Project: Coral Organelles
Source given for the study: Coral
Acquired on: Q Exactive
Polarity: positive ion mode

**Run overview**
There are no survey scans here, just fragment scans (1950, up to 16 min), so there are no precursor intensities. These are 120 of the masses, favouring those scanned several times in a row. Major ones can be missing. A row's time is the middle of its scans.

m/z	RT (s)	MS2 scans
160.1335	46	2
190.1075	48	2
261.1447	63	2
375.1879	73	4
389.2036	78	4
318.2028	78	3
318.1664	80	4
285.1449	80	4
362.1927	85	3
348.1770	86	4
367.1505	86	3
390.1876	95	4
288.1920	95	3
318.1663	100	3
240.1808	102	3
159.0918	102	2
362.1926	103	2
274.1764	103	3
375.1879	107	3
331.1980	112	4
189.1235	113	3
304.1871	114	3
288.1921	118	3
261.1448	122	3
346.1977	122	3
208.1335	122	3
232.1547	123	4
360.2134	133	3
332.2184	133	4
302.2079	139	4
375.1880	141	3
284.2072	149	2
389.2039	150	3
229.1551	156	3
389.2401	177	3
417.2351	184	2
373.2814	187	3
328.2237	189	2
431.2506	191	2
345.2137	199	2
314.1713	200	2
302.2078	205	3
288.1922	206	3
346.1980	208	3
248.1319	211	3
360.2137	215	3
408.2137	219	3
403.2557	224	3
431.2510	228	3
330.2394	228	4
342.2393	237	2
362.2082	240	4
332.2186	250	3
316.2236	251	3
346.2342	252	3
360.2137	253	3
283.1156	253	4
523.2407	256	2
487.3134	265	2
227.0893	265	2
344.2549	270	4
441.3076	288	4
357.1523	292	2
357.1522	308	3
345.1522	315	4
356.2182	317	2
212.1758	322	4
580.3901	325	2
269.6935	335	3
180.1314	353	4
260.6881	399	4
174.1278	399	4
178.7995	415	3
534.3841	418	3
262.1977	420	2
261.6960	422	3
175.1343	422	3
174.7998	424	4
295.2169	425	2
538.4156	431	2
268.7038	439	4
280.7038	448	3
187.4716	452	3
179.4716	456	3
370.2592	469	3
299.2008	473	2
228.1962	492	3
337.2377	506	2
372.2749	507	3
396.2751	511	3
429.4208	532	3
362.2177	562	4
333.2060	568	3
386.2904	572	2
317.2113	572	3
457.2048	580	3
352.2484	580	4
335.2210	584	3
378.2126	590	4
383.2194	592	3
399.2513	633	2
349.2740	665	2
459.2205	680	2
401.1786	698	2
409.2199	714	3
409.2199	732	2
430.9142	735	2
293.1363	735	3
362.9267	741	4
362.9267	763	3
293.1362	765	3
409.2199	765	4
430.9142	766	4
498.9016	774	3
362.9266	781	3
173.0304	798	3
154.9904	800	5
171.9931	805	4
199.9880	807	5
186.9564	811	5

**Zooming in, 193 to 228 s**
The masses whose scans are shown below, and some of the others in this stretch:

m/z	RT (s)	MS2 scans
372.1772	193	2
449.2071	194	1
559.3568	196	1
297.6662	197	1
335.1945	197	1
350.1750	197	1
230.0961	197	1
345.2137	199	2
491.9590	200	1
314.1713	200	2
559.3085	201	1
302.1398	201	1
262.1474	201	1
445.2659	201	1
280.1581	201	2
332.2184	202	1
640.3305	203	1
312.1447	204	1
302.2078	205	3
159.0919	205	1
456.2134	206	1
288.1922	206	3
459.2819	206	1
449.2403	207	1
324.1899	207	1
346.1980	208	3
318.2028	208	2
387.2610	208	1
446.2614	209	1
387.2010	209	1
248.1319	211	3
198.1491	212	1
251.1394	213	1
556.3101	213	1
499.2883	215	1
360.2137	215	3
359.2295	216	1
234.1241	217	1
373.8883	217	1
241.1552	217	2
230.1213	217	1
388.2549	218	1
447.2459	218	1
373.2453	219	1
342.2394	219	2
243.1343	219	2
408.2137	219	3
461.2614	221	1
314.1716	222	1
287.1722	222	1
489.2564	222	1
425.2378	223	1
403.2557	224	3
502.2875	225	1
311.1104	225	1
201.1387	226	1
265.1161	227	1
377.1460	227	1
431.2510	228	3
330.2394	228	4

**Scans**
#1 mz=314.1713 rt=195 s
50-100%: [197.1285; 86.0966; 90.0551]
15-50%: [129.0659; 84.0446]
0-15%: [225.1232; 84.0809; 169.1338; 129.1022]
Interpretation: Ion formula C14H24N3O5+; adduct and structure open.

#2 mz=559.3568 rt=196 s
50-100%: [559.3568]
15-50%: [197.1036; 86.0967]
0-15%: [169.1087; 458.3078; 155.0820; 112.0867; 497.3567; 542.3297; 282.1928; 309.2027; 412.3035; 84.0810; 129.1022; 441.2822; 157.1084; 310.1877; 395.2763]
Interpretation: Likely formula C24H46N8O7 ([M+H]+, ion C24H47N8O7+). Class: Polypeptides.

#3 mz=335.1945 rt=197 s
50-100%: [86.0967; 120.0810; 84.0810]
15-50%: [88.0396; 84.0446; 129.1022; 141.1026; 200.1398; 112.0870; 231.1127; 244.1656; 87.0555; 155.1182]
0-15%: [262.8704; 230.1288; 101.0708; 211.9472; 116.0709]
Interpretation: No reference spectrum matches. Formula: undetermined. Low-mass fragments fit 120.0810 C8H10N+, 88.0396 C3H6NO2+, 86.0967 C5H12N+, 84.0810 C5H10N+, 84.0446 C4H6NO+. Commonly read as 120.0810 (phenylalanine immonium), 86.0967 (leucine or isoleucine immonium), 84.0810 (lysine or pipecolate immonium), though other structures fit.

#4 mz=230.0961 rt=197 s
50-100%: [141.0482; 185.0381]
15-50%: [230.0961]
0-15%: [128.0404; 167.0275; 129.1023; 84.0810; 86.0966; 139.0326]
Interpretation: Ion formula C9H16N3O2S+; adduct and structure open. Class: Carboxylic acids and derivatives.

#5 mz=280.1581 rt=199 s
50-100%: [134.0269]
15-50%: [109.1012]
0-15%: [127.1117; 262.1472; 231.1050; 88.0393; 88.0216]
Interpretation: Assigned product ions: 262.1472 C12H24NO3S+, 231.1050 C11H19O3S+, 134.0269 C4H8NO2S+, 127.1117 C8H15O+, 109.1012 C8H13+, 88.0393 C3H6NO2+. Ion formula C12H26NO4S+; adduct and structure open.

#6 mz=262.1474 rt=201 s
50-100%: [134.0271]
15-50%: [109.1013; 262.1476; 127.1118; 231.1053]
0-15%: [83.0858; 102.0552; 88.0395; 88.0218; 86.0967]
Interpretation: Fragments: 134.0271 C4H8NO2S+, 127.1118 C8H15O+, 109.1013 C8H13+. Ion formula C12H24NO3S+; adduct and structure open.

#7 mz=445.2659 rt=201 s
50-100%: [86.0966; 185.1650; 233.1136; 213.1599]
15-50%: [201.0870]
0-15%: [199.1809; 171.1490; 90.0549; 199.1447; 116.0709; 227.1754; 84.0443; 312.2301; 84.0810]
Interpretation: Peaks explained: 233.1136 C9H17N2O5+, 213.1599 C11H21N2O2+, 201.0870 C8H13N2O4+, 199.1809 C11H23N2O+, 185.1650 C10H21N2O+, 86.0966 C5H12N+. Likely formula C20H36N4O7 ([M+H]+, ion C20H37N4O7+).
Structure candidates for C20H36N4O7 [M+H]+, most likely first: CC(C)CC(N)C(=O)NC(C(=O)NC(C(=O)NC(CC(=O)O)C(=O)O)C(C)C)C(C)C (in silico), p=0.07 | CCC(C)C(N)C(=O)NC(C(=O)NC(C(=O)NC(CC(=O)O)C(=O)O)C(C)C)C(C)C (in silico), p=0.03 | not listed, p=0.90

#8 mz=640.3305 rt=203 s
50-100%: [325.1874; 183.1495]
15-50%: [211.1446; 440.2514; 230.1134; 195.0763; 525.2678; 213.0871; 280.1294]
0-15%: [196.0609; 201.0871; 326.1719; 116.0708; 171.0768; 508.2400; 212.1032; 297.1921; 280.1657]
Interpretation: Assigned ions: 325.1874 C15H25N4O4+, 183.1495 C10H19N2O+. Likely formula C28H45N7O10 ([M+H]+, ion C28H46N7O10+). Class: Polypeptides.

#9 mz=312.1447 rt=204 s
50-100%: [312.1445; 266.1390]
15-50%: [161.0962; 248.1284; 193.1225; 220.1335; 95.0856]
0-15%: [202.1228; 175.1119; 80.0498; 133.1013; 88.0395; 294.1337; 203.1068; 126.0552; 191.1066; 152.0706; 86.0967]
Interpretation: Fragments: 266.1390 C14H20NO4+, 248.1284 C14H18NO3+, 220.1335 C13H18NO2+, 193.1225 C12H17O2+, 161.0962 C11H13O+, 95.0856 C7H11+. Putatively 3-Pyrrolidineacetic acid, 2-carboxy-4-[(1Z,3E,5R)-5-carboxy-1-methyl-1,3-hexadien-1-yl]-, (2S,3S,4S)- (C15H21NO6, [M+H]+): CC(=CC=CC(C)C(=O)O)C1CNC(C(=O)O)C1CC(=O)O

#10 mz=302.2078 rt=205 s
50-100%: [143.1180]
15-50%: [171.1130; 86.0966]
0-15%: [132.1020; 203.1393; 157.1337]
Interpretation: Peaks explained: 203.1393 C9H19N2O3+, 171.1130 C8H15N2O2+, 157.1337 C8H17N2O+, 143.1180 C7H15N2O+, 132.1020 C6H14NO2+, 86.0966 C5H12N+. Likely formula C14H27N3O4 ([M+H]+, ion C14H28N3O4+).
Structure candidates for C14H27N3O4 [M+H]+, most likely first: Ala-Val-Leu, CC(C)CC(NC(=O)C(NC(=O)C(C)N)C(C)C)C(=O)O, p=0.09 | Ala-Val-Ile, CCC(C)C(NC(=O)C(NC(=O)C(C)N)C(C)C)C(=O)O, p=0.06 | not listed, p=0.85

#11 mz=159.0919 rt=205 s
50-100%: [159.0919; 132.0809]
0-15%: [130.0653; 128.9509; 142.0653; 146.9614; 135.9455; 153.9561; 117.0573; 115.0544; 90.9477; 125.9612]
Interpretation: Ion formula C10H11N2+; adduct and structure open.

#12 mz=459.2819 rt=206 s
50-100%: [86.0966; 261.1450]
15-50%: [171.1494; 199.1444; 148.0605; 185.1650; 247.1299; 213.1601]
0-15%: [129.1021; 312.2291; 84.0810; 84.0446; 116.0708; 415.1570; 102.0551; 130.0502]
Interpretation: Assigned ions: 261.1450 C11H21N2O5+, 86.0966 C5H12N+. Likely formula C21H38N4O7 ([M+H]+, ion C21H39N4O7+).
Structure candidates for C21H38N4O7 [M+H]+, most likely first: CCC(C)C(NC(=O)C(NC(=O)C(N)C(C)C)C(C)C)C(=O)NC(CCC(=O)O)C(=O)O, p=0.14 | CC(C)CC(NC(=O)C(NC(=O)C(N)C(C)C)C(C)C)C(=O)NC(CCC(=O)O)C(=O)O (in silico), p=0.04 | not listed, p=0.82

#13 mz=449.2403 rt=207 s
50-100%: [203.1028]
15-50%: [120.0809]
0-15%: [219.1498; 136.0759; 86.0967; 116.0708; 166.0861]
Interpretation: Likely formula C22H32N4O6 ([M+H]+, ion C22H33N4O6+).
Structure candidates for C22H32N4O6 [M+H]+, most likely first: CC(C)C(N)C(=O)NC(Cc1ccccc1)C(=O)N1CCCC1C(=O)NC(CO)C(=O)O (in silico), p=0.16 | CC(C)C(NC(=O)C(N)Cc1ccccc1)C(=O)N1CCCC1C(=O)NC(CO)C(=O)O (in silico), p=0.03 | not listed, p=0.81

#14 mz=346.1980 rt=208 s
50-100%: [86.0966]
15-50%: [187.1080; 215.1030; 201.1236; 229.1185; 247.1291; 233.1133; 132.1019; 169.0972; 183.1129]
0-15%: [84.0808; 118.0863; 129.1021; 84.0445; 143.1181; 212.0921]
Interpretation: [M+H]+ of C15H27N3O6; a weak lead is Leu-Asp-Val, CC(C)CC(N)C(=O)NC(CC(=O)O)C(=O)NC(C(=O)O)C(C)C or something close to it.

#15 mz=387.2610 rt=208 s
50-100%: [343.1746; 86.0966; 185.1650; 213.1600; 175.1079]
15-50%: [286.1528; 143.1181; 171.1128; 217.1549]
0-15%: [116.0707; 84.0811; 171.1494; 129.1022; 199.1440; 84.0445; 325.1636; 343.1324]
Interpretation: Assigned ions: 213.1600 C11H21N2O2+, 185.1650 C10H21N2O+, 175.1079 C7H15N2O3+, 86.0966 C5H12N+. Likely formula C18H34N4O5 ([M+H]+, ion C18H35N4O5+). Class: Polypeptides.

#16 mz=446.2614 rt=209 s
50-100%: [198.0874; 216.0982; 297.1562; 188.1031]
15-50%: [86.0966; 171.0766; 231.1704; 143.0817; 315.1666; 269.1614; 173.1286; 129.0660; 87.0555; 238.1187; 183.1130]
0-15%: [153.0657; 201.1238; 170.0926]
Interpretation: Fragment formulas: 297.1562 C13H21N4O4+, 216.0982 C8H14N3O4+, 198.0874 C8H12N3O3+, 188.1031 C7H14N3O3+, 171.0766 C7H11N2O3+, 86.0966 C5H12N+. Likely formula C19H35N5O7 ([M+H]+, ion C19H36N5O7+).
Structure candidates for C19H35N5O7 [M+H]+, most likely first: CC(C)CC(NC(=O)C(NC(=O)C(NC(=O)C(N)CC(N)=O)C(C)O)C(C)C)C(=O)O (in silico), p=0.09 | CCC(C)C(NC(=O)C(NC(=O)C(NC(=O)C(N)CC(N)=O)C(C)O)C(C)C)C(=O)O (in silico), p=0.05 | not listed, p=0.86

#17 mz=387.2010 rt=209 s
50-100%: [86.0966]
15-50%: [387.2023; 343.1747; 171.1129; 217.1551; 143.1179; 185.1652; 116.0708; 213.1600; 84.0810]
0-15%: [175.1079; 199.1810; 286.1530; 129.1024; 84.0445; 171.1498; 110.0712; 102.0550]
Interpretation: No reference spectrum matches. Formula: undetermined. Low-mass fragments fit 171.1129 C8H15N2O2+, 143.1179 C7H15N2O+, 116.0708 C5H10NO2+, 86.0966 C5H12N+, 84.0810 C5H10N+. Commonly read as 86.0966 (leucine or isoleucine immonium), 84.0810 (lysine or pipecolate immonium), though other structures fit.

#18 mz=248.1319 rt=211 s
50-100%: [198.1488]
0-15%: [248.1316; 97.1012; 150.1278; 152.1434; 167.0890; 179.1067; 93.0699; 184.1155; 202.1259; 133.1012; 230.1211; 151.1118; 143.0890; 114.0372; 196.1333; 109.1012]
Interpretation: Peaks explained: 198.1488 C11H20NO2+, 152.1434 C10H18N+, 150.1278 C10H16N+, 97.1012 C7H13+. Ion formula probably C11H22NO3S+.

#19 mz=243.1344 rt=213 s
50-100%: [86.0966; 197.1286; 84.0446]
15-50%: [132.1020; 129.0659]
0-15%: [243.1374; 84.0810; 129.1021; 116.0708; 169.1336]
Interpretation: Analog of Pyroglutamylvaline (CC(C)C(NC(=O)C1CCC(=O)N1)C(=O)O); mass difference +14.0157, +CH2. Ion C11H19N2O4+, neutral C11H18N2O4. Likely change: one more CH2 (methylated form or homolog). The scaffold is a hypothesis.

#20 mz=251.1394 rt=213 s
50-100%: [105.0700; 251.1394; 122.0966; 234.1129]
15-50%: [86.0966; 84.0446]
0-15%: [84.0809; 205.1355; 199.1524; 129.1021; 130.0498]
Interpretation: Likely formula C13H18N2O3 ([M+H]+, ion C13H19N2O3+). Class: Carboxylic acids and derivatives.
Structure candidates for C13H18N2O3 [M+H]+, most likely first: 2-amino-5-oxo-5-(2-phenylethylamino)pentanoic acid, NC(CCC(=O)NCCc1ccccc1)C(=O)O (in silico), p=0.23 | not listed, p=0.77

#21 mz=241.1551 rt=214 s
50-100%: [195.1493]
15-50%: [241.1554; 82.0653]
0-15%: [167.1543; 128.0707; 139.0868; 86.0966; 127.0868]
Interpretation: Fragment formulas: 195.1493 C11H19N2O+, 167.1543 C10H19N2+, 139.0868 C7H11N2O+, 128.0707 C6H10NO2+, 86.0966 C5H12N+, 82.0653 C5H8N+. Likely formula C12H20N2O3 ([M+H]+, ion C12H21N2O3+).
Structure candidates for C12H20N2O3 [M+H]+, most likely first: CCC(C)C(NC(=O)C1=NCCCC1)C(=O)O (in silico), p=0.13 | CC(C)CC(NC(=O)C1=NCCCC1)C(=O)O (in silico), p=0.05 | CCC(C)C(NC(=O)C(C)=C1CNC1)C(=O)O, p=0.03 | not listed, p=0.79

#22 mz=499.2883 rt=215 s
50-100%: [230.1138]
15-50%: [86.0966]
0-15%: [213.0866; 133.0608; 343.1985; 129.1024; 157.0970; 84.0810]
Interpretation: Likely formula C22H38N6O7 ([M+H]+, ion C22H39N6O7+).

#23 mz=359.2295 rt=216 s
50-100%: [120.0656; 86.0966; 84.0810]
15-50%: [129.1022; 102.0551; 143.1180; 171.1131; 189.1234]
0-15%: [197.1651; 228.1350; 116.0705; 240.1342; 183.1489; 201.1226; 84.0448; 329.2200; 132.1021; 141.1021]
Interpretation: Peaks explained: 120.0656 C4H10NO3+, 86.0966 C5H12N+. Likely formula C16H30N4O5 ([M+H]+, ion C16H31N4O5+).

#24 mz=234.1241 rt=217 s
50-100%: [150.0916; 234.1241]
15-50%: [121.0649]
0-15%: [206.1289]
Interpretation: Likely formula C12H15N3O2 ([M+H]+, ion C12H16N3O2+).

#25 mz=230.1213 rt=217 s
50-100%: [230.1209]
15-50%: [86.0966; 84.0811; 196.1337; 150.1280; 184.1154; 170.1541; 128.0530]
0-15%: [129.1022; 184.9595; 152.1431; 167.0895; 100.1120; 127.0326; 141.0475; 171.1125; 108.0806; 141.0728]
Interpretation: Ion formula C11H20NO2S+; adduct and structure open.

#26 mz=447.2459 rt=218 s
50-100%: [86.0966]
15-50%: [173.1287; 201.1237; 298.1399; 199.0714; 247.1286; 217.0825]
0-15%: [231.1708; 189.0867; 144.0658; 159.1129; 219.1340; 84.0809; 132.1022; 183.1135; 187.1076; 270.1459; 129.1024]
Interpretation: Assigned product ions: 201.1237 C9H17N2O3+, 173.1287 C8H17N2O2+, 86.0966 C5H12N+. Likely formula C19H34N4O8 ([M+H]+, ion C19H35N4O8+).

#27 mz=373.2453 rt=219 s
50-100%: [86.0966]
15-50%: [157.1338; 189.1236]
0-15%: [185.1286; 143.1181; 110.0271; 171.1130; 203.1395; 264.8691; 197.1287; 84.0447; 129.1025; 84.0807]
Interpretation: Likely formula C17H32N4O5 ([M+H]+, ion C17H33N4O5+).

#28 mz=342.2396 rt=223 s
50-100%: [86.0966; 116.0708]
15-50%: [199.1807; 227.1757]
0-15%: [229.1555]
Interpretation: [M+H]+ of C17H31N3O4; a weak lead is Ile-Ile-Pro, CCC(C)C(N)C(=O)NC(C(=O)N1CCCC1C(=O)O)C(C)CC or something close to it.
Structure candidates for C17H31N3O4 [M+H]+, most likely first: Ile-Ile-Pro, CCC(C)C(N)C(=O)NC(C(=O)N1CCCC1C(=O)O)C(C)CC, p=0.25 | Ile-Leu-Pro, CCC(C)C(N)C(=O)NC(CC(C)C)C(=O)N1CCCC1C(=O)O, p=0.08 | Leu-Ile-Pro, CCC(C)C(NC(=O)C(N)CC(C)C)C(=O)N1CCCC1C(=O)O, p=0.05 | Leu-Leu-Pro, CC(C)CC(N)C(=O)NC(CC(C)C)C(=O)N1CCCC1C(=O)O, p=0.05 | not listed, p=0.57

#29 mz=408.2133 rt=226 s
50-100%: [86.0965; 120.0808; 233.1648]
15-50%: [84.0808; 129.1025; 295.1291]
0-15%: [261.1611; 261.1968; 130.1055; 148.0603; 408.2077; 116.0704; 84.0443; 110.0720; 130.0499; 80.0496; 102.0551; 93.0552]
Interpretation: Assigned ions: 295.1291 C14H19N2O5+, 233.1648 C14H21N2O+, 129.1025 C6H13N2O+, 120.0808 C8H10N+, 86.0965 C5H12N+, 84.0808 C5H10N+. Likely formula C20H29N3O6 ([M+H]+, ion C20H30N3O6+).
Structure candidates for C20H29N3O6 [M+H]+, most likely first: Leu-Phe-Glu, CC(C)CC(N)C(=O)NC(Cc1ccccc1)C(=O)NC(CCC(=O)O)C(=O)O, p=0.28 | Ile-Phe-Glu, CCC(C)C(N)C(=O)NC(Cc1ccccc1)C(=O)NC(CCC(=O)O)C(=O)O, p=0.17 | not listed, p=0.55

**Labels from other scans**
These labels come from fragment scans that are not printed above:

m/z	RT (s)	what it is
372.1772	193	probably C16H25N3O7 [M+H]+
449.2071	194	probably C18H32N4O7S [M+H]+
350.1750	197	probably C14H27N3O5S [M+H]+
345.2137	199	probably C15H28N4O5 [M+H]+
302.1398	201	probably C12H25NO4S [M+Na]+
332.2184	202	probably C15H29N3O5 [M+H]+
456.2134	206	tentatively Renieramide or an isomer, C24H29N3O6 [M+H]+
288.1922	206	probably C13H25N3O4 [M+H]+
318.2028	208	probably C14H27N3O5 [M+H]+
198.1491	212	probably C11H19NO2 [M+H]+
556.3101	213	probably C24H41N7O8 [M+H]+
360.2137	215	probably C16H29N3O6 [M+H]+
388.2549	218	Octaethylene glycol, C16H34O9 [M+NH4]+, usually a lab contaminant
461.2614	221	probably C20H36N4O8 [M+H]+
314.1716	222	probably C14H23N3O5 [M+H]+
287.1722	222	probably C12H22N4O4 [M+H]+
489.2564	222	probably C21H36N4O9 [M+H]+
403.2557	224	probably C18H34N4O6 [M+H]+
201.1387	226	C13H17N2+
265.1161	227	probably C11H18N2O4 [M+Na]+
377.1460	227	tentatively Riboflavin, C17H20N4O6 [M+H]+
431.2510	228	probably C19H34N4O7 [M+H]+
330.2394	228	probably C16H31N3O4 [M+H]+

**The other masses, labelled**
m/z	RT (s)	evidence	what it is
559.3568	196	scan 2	probably C24H46N8O7 [M+H]+
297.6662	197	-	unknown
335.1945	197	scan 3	unknown
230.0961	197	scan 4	C9H16N3O2S+
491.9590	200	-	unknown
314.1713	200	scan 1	C14H24N3O5+
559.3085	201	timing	probably [2M+H]+ of the molecule that gives 302.1398 (C12H25NO4S)
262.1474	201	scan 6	C12H24NO3S+
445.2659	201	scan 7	probably C20H36N4O7 [M+H]+
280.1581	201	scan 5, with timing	probably [M+H]+ of the molecule that gives 302.1398 (C12H25NO4S)
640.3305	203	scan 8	probably C28H45N7O10 [M+H]+
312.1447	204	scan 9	putatively 3-Pyrrolidineacetic acid, 2-carboxy-4-[(1Z,3E,5R)-5-carboxy-1-methyl-1,3-hexadien-1-yl]-, (2S,3S,4S)-, C15H21NO6 [M+H]+
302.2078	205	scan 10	probably C14H27N3O4 [M+H]+
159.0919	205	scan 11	C10H11N2+
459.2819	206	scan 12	probably C21H38N4O7 [M+H]+
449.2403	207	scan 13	probably C22H32N4O6 [M+H]+
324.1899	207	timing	probably [M+Na]+ of the molecule that gives 302.2078 (C14H27N3O4)
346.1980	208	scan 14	tentatively Leu-Asp-Val or an isomer, C15H27N3O6 [M+H]+
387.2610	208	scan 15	probably C18H34N4O5 [M+H]+
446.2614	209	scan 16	probably C19H35N5O7 [M+H]+
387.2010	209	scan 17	unknown
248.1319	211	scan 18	tentatively C11H22NO3S+
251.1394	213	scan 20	probably C13H18N2O3 [M+H]+
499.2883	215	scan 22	probably C22H38N6O7 [M+H]+
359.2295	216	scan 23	probably C16H30N4O5 [M+H]+
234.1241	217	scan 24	probably C12H15N3O2 [M+H]+
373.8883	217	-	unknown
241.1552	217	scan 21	probably C12H20N2O3 [M+H]+
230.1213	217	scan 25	C11H20NO2S+
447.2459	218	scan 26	probably C19H34N4O8 [M+H]+
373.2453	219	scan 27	probably C17H32N4O5 [M+H]+
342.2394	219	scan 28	tentatively Ile-Ile-Pro or an isomer, C17H31N3O4 [M+H]+
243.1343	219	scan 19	C11H19N2O4+
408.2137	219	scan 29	probably C20H29N3O6 [M+H]+
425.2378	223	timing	probably [M+Na]+ of the molecule that gives 403.2557 (C18H34N4O6)
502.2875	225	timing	probably [2M+NH4]+ of the molecule that gives 265.1161 (C11H18N2O4)
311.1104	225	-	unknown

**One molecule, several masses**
- At 201 s, 3 masses probably come from one molecule, C12H25NO4S: 302.1398 [M+Na]+, 280.1581 [M+H]+ and 559.3085 [2M+H]+.
- At 205 s, 2 masses probably come from one molecule, C14H27N3O4: 302.2078 [M+H]+ and 324.1899 [M+Na]+.
- At 224 s, 2 masses probably come from one molecule, C18H34N4O6: 403.2557 [M+H]+ and 425.2378 [M+Na]+.
- At 227 s, 2 masses probably come from one molecule, C11H18N2O4: 265.1161 [M+Na]+ and 502.2875 [2M+NH4]+.